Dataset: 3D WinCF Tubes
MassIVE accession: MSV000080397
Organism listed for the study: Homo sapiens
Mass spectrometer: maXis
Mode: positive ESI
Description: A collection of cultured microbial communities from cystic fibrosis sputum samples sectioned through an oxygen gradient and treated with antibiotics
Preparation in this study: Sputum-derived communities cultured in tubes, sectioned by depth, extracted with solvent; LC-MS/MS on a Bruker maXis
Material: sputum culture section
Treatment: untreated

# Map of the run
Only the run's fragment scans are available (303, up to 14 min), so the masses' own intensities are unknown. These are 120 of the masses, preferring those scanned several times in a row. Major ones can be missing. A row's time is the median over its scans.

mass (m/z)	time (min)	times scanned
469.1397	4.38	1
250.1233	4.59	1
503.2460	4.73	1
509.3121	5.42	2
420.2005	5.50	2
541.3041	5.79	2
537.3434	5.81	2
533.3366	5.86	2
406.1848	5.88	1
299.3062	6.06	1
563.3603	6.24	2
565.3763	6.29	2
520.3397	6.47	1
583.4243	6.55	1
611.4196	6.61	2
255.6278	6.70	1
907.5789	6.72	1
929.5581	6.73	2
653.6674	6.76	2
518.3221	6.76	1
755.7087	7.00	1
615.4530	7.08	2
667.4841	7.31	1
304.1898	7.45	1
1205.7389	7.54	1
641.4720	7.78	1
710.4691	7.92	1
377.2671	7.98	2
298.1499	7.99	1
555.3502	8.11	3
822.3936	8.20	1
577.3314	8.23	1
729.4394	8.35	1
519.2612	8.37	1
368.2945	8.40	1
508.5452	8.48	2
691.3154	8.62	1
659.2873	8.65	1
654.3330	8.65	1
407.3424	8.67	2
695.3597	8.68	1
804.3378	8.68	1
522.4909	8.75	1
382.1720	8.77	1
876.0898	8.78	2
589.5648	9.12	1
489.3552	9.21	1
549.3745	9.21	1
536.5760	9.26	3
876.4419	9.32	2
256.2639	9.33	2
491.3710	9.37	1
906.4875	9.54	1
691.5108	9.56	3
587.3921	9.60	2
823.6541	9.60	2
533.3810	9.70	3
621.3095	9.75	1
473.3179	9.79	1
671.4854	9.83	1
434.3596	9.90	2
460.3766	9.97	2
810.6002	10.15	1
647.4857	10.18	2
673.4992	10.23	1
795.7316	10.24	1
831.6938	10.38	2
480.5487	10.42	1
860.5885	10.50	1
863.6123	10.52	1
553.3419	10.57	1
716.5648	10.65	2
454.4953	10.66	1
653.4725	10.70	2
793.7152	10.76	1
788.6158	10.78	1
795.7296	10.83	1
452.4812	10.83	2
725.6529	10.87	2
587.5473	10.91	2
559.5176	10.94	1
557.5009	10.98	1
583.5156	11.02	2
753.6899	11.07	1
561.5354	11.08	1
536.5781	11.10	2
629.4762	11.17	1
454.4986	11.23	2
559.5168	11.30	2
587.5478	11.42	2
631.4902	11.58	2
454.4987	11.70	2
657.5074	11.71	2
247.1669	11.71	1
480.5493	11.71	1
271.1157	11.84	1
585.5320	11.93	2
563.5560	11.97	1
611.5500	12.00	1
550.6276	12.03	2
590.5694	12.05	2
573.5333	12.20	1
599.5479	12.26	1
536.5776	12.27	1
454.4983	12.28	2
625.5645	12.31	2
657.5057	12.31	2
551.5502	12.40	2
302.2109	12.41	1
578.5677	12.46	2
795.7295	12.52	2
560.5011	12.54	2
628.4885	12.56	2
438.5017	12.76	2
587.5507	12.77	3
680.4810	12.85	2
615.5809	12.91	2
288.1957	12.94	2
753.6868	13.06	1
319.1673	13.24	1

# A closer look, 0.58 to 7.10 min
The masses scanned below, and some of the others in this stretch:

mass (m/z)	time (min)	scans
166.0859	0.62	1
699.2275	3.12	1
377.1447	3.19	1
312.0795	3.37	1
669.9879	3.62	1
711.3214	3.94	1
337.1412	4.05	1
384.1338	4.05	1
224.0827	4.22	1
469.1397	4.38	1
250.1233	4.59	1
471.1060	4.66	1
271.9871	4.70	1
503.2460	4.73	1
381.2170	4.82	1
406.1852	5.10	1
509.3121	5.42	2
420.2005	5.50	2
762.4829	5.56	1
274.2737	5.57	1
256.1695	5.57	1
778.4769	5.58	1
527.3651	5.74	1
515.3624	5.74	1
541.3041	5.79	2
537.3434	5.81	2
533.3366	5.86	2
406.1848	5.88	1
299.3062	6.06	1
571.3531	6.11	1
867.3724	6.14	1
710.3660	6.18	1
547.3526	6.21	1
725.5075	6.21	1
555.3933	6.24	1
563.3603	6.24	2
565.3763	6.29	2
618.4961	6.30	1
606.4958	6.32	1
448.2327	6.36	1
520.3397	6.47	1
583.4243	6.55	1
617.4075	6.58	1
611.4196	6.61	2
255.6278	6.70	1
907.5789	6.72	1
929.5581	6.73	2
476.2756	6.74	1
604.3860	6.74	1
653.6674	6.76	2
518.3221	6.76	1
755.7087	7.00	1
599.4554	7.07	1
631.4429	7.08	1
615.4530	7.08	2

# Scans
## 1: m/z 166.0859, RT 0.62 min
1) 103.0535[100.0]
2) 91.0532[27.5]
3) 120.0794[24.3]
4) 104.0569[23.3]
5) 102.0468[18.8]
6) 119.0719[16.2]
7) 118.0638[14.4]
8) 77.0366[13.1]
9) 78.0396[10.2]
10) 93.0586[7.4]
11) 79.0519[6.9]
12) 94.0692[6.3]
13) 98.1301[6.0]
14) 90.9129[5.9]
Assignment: [M+H]+ of C9H11NO2; best candidate, uncertain: Phenylalanine, NC(Cc1ccccc1)C(=O)O.
Possible structures for C9H11NO2 [M+H]+ (probability):
- Phenylalanine, NC(Cc1ccccc1)C(=O)O 0.66
- other 0.34
Annotated peaks:
- 120.0794: C8H10N+ (CH2O2 lost)
- 118.0638: C8H8N+ (CH4O2 lost)
- 103.0535: C8H7+ (CH5NO2 lost)
- 91.0532: C7H7+ (C2H5NO2 lost)

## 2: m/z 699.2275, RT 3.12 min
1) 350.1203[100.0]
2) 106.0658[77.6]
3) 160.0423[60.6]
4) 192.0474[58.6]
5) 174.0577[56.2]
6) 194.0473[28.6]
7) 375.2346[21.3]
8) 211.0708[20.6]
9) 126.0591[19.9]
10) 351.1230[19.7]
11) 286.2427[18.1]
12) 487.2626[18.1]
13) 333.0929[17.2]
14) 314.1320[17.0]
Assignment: Tentative composition C32H39N6O8S2+.
Annotated peaks:
- 192.0474: C10H10NOS+
- 174.0577: C7H12NO2S+
- 160.0423: C6H10NO2S+
- 106.0658: C7H8N+

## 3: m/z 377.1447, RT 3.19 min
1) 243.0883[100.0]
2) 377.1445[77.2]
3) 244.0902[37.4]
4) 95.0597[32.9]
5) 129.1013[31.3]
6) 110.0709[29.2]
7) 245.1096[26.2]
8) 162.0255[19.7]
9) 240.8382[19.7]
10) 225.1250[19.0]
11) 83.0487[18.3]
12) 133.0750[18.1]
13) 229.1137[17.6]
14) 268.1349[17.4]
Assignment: [M+H]+ of C17H20N4O6; best candidate, uncertain: Riboflavin, Cc1cc2nc3c(=O)[nH]c(=O)nc-3n(CC(O)C(O)C(O)CO)c2cc1C. Likely class: Pteridines and derivatives.
Possible structures for C17H20N4O6 [M+H]+ (probability):
- Riboflavin, Cc1cc2nc3c(=O)[nH]c(=O)nc-3n(CC(O)C(O)C(O)CO)c2cc1C 0.57
- other 0.43
Annotated peaks:
- 377.1445: C17H21N4O6+ precursor
- 133.0750: C8H9N2+
- 129.1013: C6H13N2O+
- 110.0709: C5H8N3+
- 95.0597: C5H7N2+
- 83.0487: C5H7O+

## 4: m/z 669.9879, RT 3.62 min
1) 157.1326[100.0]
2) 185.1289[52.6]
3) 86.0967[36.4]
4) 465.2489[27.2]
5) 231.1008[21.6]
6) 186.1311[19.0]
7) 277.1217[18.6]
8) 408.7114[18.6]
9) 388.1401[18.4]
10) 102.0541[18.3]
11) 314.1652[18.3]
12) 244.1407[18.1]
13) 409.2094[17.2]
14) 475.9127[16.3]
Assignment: Fragments with one fitting formula: 102.0541 C4H8NO2+, 86.0967 C5H12N+. Often a marker: 86.0967 (leucine or isoleucine immonium); isomers are possible.

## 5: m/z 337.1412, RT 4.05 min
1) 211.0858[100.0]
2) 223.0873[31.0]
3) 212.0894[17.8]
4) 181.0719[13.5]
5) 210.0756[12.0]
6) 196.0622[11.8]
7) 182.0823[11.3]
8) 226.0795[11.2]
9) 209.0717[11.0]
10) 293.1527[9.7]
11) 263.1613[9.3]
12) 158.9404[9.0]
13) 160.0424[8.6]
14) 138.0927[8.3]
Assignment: Not annotated.

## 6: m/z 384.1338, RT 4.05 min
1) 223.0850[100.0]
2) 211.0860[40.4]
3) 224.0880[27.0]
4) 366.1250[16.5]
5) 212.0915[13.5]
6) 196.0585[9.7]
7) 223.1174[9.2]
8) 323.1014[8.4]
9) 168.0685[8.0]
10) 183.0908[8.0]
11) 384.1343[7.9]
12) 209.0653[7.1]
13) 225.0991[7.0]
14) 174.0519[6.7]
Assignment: Unknown.

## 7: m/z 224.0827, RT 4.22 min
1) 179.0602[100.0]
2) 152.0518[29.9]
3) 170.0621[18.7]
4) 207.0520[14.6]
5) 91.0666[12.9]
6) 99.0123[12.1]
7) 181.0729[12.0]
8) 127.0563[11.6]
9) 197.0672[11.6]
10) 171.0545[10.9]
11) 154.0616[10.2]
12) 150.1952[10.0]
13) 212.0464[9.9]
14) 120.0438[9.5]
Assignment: [M+H]+ of C13H9N3O; a weak lead is phenazine-1-carboxamide, NC(=O)c1cccc2nc3ccccc3nc12 or something close to it. Some main peaks are unassigned, so the spectrum may be mixed.

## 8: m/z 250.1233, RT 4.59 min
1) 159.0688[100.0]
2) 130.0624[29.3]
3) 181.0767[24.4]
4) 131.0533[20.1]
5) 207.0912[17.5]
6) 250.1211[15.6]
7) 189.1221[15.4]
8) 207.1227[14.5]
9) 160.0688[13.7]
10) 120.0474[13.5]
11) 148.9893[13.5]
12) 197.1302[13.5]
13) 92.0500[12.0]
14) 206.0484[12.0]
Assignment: Fragments with one fitting formula: 92.0500 C6H6N+.

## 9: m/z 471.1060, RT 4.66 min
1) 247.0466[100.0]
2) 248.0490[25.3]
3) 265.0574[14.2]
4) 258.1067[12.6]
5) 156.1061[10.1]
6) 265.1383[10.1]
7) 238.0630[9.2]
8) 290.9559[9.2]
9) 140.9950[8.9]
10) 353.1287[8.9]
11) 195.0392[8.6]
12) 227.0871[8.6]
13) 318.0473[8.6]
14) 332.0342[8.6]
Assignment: Tentative composition C26H16N4NaO4+. This ion alone may not settle the call.
Annotated peaks:
- 195.0392: C8H7N2O4+

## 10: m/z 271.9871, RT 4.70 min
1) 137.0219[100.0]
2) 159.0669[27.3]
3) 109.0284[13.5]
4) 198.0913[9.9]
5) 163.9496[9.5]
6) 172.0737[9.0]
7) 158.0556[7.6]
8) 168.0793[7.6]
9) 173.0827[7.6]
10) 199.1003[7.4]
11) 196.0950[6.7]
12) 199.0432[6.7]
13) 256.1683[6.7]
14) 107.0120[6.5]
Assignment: Tentative composition C11H8Cl2NO3+. Likely class: Organooxygen compounds.
Annotated peaks:
- 137.0219: C7H5O3+
- 109.0284: C6H5O2+

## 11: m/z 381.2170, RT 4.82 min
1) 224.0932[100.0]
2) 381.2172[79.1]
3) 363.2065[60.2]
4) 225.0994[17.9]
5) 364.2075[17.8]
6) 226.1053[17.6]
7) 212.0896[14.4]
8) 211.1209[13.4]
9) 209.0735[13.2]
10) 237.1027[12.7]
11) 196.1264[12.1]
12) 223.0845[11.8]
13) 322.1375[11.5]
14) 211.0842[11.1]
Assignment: Tentative composition C23H29N2O3+.
Annotated peaks:
- 381.2172: C23H29N2O3+ precursor
- 363.2065: C23H27N2O2+ (H2O lost)
- 237.1027: C15H13N2O+
- 223.0845: C14H11N2O+
- 211.1209: C14H15N2+
- 211.0842: C13H11N2O+

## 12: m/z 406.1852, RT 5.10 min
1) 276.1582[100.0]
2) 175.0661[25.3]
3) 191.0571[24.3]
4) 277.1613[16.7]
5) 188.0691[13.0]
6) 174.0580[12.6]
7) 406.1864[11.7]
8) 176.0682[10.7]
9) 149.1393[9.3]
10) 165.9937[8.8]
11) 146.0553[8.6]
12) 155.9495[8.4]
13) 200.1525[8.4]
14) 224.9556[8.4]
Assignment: Tentative composition C21H28NO7+.
Annotated peaks:
- 406.1864: C21H28NO7+ precursor
- 276.1582: C16H22NO3+
- 188.0691: C11H10NO2+

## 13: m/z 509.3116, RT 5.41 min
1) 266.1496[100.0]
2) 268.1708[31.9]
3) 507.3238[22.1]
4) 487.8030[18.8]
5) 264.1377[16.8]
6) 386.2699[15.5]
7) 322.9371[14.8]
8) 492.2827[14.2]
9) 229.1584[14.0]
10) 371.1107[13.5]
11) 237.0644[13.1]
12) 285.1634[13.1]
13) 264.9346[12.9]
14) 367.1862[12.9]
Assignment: Tentative composition C32H42N2NaO2+. This ion alone may not settle the call.
Annotated peaks:
- 492.2827: C32H39NNaO2+ (NH3 lost)
- 285.1634: C22H21+
- 268.1708: C18H22NO+
- 266.1496: C16H21NNaO+
- 264.1377: C18H18NO+
- 229.1584: C16H21O+

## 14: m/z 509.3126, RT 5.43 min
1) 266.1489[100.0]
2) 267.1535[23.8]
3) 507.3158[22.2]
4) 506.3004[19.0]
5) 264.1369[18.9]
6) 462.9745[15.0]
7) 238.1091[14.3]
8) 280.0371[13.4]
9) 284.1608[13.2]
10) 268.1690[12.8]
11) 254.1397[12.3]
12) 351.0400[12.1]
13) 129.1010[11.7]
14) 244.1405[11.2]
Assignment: Tentative composition C32H42N2NaO2+. This ion alone may not settle the call.
Annotated peaks:
- 284.1608: C16H23NNaO2+
- 268.1690: C18H22NO+
- 266.1489: C16H21NNaO+
- 129.1010: C6H13N2O+

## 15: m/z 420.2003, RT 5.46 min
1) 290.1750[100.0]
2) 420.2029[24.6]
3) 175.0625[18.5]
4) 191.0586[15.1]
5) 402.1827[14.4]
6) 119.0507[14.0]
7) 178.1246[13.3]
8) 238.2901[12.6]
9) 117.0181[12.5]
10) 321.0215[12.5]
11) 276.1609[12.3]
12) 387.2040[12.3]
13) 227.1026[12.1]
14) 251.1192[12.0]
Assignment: Tentative composition C22H30NO7+.
Annotated peaks:
- 420.2029: C22H30NO7+ precursor
- 290.1750: C17H24NO3+
- 276.1609: C16H22NO3+
- 117.0181: C4H5O4+

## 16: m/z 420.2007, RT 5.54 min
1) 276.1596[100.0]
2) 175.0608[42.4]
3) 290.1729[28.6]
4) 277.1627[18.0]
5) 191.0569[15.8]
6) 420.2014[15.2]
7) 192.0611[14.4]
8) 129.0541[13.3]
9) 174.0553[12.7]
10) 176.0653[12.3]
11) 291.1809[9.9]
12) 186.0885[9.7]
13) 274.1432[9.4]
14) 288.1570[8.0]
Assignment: Tentative composition C22H30NO7+.
Annotated peaks:
- 420.2014: C22H30NO7+ precursor
- 290.1729: C17H24NO3+
- 288.1570: C17H22NO3+
- 276.1596: C16H22NO3+
- 274.1432: C16H20NO3+
- 175.0608: C7H11O5+
- 174.0553: C10H8NO2+
- 129.0541: C6H9O3+

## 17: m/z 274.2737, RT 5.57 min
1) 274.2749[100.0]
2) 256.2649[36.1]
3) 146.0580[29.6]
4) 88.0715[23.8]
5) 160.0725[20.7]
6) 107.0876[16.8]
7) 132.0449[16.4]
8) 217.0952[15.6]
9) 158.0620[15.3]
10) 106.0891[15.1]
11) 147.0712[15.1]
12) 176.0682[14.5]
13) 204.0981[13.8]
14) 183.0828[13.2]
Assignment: Tentative composition C16H36NO2+. Some main peaks are unassigned, so the spectrum may be mixed.

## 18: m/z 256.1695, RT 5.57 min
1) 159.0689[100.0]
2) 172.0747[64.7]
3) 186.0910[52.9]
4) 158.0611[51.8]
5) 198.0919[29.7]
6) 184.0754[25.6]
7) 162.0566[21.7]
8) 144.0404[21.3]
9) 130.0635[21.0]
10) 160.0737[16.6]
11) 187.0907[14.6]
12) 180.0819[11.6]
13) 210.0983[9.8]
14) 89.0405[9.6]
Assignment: Tentative composition C17H22NO+. This scan alone may not settle the call.

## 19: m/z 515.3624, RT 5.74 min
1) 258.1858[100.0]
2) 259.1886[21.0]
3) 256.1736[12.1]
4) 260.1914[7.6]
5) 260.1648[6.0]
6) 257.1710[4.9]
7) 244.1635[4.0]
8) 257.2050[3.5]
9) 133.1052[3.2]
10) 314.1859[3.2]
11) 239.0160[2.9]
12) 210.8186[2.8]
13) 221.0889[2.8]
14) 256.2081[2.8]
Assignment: Tentative composition C34H47N2O2+. This ion alone may not settle the call.
Annotated peaks:
- 260.1648: C16H22NO2+
- 258.1858: C17H24NO+

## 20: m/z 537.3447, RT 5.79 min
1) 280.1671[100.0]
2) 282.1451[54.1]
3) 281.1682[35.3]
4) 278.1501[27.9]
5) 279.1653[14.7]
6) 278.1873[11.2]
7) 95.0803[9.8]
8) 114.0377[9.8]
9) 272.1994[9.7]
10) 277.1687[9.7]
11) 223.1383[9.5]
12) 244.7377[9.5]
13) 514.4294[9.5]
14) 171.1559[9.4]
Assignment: [2M+Na]+ of C17H23NO; best candidate, uncertain: 2-n-octyl-4-hydroxyquinoline, CCCCCCCCc1cc(=O)c2ccccc2[nH]1. Likely class: Quinolines and derivatives. This ion alone may not settle the call.
Annotated peaks:
- 282.1451: C16H21NNaO2+
- 278.1501: C17H21NNaO+

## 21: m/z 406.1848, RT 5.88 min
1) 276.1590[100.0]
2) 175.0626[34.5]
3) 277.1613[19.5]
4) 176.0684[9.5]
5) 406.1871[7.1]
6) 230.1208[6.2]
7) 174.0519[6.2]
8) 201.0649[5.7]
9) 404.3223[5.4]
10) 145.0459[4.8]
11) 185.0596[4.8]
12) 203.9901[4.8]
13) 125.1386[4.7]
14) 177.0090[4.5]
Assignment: Tentative composition C21H28NO7+. This scan alone may not settle the call.
Annotated peaks:
- 406.1871: C21H28NO7+ precursor
- 276.1590: C16H22NO3+
- 185.0596: C12H9O2+

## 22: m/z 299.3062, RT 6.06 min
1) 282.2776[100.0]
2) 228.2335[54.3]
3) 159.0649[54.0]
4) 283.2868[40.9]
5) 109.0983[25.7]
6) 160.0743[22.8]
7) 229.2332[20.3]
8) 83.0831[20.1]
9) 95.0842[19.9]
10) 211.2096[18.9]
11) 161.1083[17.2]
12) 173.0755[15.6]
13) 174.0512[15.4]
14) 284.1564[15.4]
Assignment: [M+H]+ of C18H38N2O; a weak lead is N-(4-aminobutyl)tetradecanamide, CCCCCCCCCCCCCC(=O)NCCCCN or something close to it. Some main peaks are unassigned, so the spectrum may be mixed.

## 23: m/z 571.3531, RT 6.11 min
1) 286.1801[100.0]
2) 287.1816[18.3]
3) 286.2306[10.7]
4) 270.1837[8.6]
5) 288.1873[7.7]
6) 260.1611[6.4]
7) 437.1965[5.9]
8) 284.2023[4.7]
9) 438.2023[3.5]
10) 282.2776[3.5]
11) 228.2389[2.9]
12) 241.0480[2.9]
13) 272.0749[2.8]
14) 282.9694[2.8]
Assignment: Tentative composition C36H47N2O4+. This ion alone may not settle the call.
Annotated peaks:
- 286.1801: C18H24NO2+
- 284.2023: C19H26NO+
- 270.1837: C18H24NO+

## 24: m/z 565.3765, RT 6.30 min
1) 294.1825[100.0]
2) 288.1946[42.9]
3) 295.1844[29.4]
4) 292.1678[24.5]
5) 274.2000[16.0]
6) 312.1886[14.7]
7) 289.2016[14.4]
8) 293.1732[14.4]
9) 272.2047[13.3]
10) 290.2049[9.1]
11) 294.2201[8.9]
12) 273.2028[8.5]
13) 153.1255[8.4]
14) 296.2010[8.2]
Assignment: Tentative composition C36H50N2NaO2+. This ion alone may not settle the call.
Annotated peaks:
- 296.2010: C20H26NO+

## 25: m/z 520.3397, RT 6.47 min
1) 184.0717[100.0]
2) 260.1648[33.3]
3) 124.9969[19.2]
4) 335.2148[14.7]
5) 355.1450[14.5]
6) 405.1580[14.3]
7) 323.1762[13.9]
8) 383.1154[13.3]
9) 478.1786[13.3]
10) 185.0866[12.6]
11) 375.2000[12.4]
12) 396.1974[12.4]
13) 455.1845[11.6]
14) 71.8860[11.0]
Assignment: Tentative composition C26H51NO7P+. Some main peaks are unassigned, so the spectrum may be mixed.

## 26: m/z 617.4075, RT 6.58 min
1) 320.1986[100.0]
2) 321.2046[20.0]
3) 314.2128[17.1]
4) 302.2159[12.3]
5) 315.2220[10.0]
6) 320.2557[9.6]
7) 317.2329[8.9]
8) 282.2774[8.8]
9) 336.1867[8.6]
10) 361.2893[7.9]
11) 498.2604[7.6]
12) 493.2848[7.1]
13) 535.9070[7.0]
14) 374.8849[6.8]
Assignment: Tentative composition C40H54N2NaO2+. This ion alone may not settle the call.
Annotated peaks:
- 361.2893: C27H37+
- 314.2128: C20H28NO2+
- 282.2774: C18H36NO+

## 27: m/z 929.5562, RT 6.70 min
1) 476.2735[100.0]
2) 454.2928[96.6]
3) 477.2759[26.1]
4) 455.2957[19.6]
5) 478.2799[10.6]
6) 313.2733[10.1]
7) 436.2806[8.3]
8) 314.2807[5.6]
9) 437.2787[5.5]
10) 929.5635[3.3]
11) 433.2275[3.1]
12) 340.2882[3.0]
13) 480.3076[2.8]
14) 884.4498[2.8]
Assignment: Tentative composition C42H88N2NaO14P2+.

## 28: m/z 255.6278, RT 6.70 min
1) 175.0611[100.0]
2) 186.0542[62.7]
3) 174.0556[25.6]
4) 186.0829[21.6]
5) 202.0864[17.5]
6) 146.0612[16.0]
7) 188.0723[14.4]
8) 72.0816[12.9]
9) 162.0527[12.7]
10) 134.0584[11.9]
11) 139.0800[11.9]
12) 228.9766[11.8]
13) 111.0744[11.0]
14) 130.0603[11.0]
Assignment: Not annotated.

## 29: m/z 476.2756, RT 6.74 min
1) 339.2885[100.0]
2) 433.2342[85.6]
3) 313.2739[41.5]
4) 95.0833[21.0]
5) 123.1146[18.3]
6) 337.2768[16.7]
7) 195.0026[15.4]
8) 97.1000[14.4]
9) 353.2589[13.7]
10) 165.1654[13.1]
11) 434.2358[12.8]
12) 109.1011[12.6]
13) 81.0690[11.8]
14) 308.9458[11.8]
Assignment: A weak lead: LPE 16:0, C21H44NO7P, [M+Na]+.
Annotated peaks:
- 433.2342: C19H39NaO7P+ (C2H5N lost)
- 339.2885: C19H40NaO3+
- 313.2739: C19H37O3+
- 195.0026: C3H9NaO6P+
- 109.1011: C8H13+
- 97.1000: C7H13+
- 81.0690: C6H9+

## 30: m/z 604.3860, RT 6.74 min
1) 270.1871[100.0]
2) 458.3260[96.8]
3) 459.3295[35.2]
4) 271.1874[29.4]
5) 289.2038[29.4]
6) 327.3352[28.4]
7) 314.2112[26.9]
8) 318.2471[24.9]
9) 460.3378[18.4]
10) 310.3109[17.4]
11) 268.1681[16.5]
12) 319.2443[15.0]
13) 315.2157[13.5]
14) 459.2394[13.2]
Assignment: Losses from the precursor: C6H10O4 to 458.3260.

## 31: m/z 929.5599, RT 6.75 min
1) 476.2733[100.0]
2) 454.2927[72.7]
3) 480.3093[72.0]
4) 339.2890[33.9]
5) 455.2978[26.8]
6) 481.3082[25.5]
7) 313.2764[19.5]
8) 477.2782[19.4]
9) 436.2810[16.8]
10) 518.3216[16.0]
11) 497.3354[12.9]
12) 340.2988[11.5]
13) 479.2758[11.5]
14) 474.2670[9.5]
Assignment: Comes out with scan 29, and together they fit one molecule, C21H44NO7P, as [M+Na]+ there and [2M+Na]+ here. So this ion is probably C42H88N2NaO14P2+.

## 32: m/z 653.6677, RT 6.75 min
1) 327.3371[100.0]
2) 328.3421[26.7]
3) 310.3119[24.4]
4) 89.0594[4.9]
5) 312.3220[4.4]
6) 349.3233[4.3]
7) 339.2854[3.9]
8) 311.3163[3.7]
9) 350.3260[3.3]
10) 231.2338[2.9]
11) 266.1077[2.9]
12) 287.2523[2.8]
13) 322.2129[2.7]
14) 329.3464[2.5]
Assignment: Tentative composition C40H85N4O2+.
Annotated peaks:
- 327.3371: C20H43N2O+
- 310.3119: C20H40NO+

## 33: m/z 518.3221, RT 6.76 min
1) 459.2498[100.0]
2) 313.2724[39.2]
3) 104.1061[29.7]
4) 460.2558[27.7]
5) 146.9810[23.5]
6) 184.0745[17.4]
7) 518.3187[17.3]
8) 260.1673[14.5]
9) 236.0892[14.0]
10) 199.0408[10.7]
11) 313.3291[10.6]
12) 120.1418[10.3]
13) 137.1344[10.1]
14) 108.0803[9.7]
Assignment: Probably LPC 16:0, C24H50NO7P, as [M+Na]+.
Annotated peaks:
- 518.3187: C24H50NNaO7P+ precursor
- 459.2498: C21H41NaO7P+ (C3H9N lost)
- 313.2724: C19H37O3+
- 146.9810: C2H5NaO4P+
- 108.0803: C7H10N+
- 104.1061: C5H14NO+

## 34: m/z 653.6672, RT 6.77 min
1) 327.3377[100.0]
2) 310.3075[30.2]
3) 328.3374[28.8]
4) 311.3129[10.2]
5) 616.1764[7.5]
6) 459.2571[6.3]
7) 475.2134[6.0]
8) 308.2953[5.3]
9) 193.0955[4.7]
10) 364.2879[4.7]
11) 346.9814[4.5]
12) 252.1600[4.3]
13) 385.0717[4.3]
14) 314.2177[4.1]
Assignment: Tentative composition C40H85N4O2+. This scan alone may not settle the call.
Annotated peaks:
- 327.3377: C20H43N2O+
- 310.3075: C20H40NO+
- 308.2953: C20H38NO+

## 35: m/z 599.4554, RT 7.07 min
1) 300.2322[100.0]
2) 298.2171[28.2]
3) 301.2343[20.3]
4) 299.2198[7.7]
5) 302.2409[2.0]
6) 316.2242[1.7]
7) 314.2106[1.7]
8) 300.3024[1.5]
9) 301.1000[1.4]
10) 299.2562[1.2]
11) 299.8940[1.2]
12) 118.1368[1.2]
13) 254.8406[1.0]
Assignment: Tentative composition C40H59N2O2+.
Annotated peaks:
- 300.2322: C20H30NO+
- 298.2171: C20H28NO+

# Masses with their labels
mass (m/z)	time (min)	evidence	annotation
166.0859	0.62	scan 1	tentatively Phenylalanine, C9H11NO2 [M+H]+
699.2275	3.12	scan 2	tentatively C32H39N6O8S2+
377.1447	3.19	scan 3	tentatively Riboflavin, C17H20N4O6 [M+H]+
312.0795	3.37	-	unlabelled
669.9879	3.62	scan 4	unlabelled
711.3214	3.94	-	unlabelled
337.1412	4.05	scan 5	unlabelled
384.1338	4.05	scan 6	unlabelled
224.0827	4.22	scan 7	tentatively phenazine-1-carboxamide or an isomer, C13H9N3O [M+H]+ (the spectrum may be mixed)
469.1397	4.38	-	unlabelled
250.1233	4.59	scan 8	unlabelled
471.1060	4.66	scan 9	tentatively C26H16N4NaO4+
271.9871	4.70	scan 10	tentatively C11H8Cl2NO3+
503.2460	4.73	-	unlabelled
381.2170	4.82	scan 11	tentatively C23H29N2O3+
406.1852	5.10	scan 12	tentatively C21H28NO7+
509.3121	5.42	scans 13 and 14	tentatively C32H42N2NaO2+
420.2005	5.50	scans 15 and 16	tentatively C22H30NO7+
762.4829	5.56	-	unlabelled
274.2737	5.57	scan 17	tentatively C16H36NO2+ (the spectrum may be mixed)
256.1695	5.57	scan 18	tentatively C17H22NO+
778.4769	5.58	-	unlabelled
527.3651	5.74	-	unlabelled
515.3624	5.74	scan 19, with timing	probably [2M+H]+ of the molecule that gives 537.3434 (tentatively 2-n-octyl-4-hydroxyquinoline)
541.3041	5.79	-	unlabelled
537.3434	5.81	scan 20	tentatively 2-n-octyl-4-hydroxyquinoline, C17H23NO [2M+Na]+
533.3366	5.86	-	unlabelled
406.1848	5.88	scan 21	tentatively C21H28NO7+
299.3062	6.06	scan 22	tentatively N-(4-aminobutyl)tetradecanamide or an isomer, C18H38N2O [M+H]+ (the spectrum may be mixed)
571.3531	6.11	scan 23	tentatively C36H47N2O4+
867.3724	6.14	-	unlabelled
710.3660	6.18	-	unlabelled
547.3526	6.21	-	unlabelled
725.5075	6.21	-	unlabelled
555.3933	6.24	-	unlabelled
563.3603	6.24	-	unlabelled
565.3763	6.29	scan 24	tentatively C36H50N2NaO2+
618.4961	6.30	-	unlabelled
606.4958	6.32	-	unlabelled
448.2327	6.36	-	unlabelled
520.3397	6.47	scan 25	tentatively C26H51NO7P+ (the spectrum may be mixed)
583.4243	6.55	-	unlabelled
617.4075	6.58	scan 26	tentatively C40H54N2NaO2+
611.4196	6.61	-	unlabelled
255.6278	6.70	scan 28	unlabelled
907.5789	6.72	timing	probably [2M+H]+ of the molecule that gives 476.2756 (tentatively LPE 16:0)
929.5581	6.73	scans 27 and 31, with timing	probably [2M+Na]+ of the molecule that gives 476.2756 (tentatively LPE 16:0)
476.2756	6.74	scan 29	tentatively LPE 16:0, C21H44NO7P [M+Na]+
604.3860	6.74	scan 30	unlabelled
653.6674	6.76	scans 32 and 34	tentatively C40H85N4O2+
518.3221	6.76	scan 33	likely LPC 16:0, C24H50NO7P [M+Na]+
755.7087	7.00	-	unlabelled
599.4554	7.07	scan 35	tentatively C40H59N2O2+
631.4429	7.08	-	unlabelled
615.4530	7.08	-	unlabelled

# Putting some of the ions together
- At 5.81 min, 2 masses probably come from one molecule, tentatively 2-n-octyl-4-hydroxyquinoline (C17H23NO): 537.3434 [2M+Na]+ and 515.3624 [2M+H]+.
- At 6.74 min, 3 masses probably come from one molecule, tentatively LPE 16:0 (C21H44NO7P): 476.2756 [M+Na]+, 907.5789 [2M+H]+ and 929.5581 [2M+Na]+.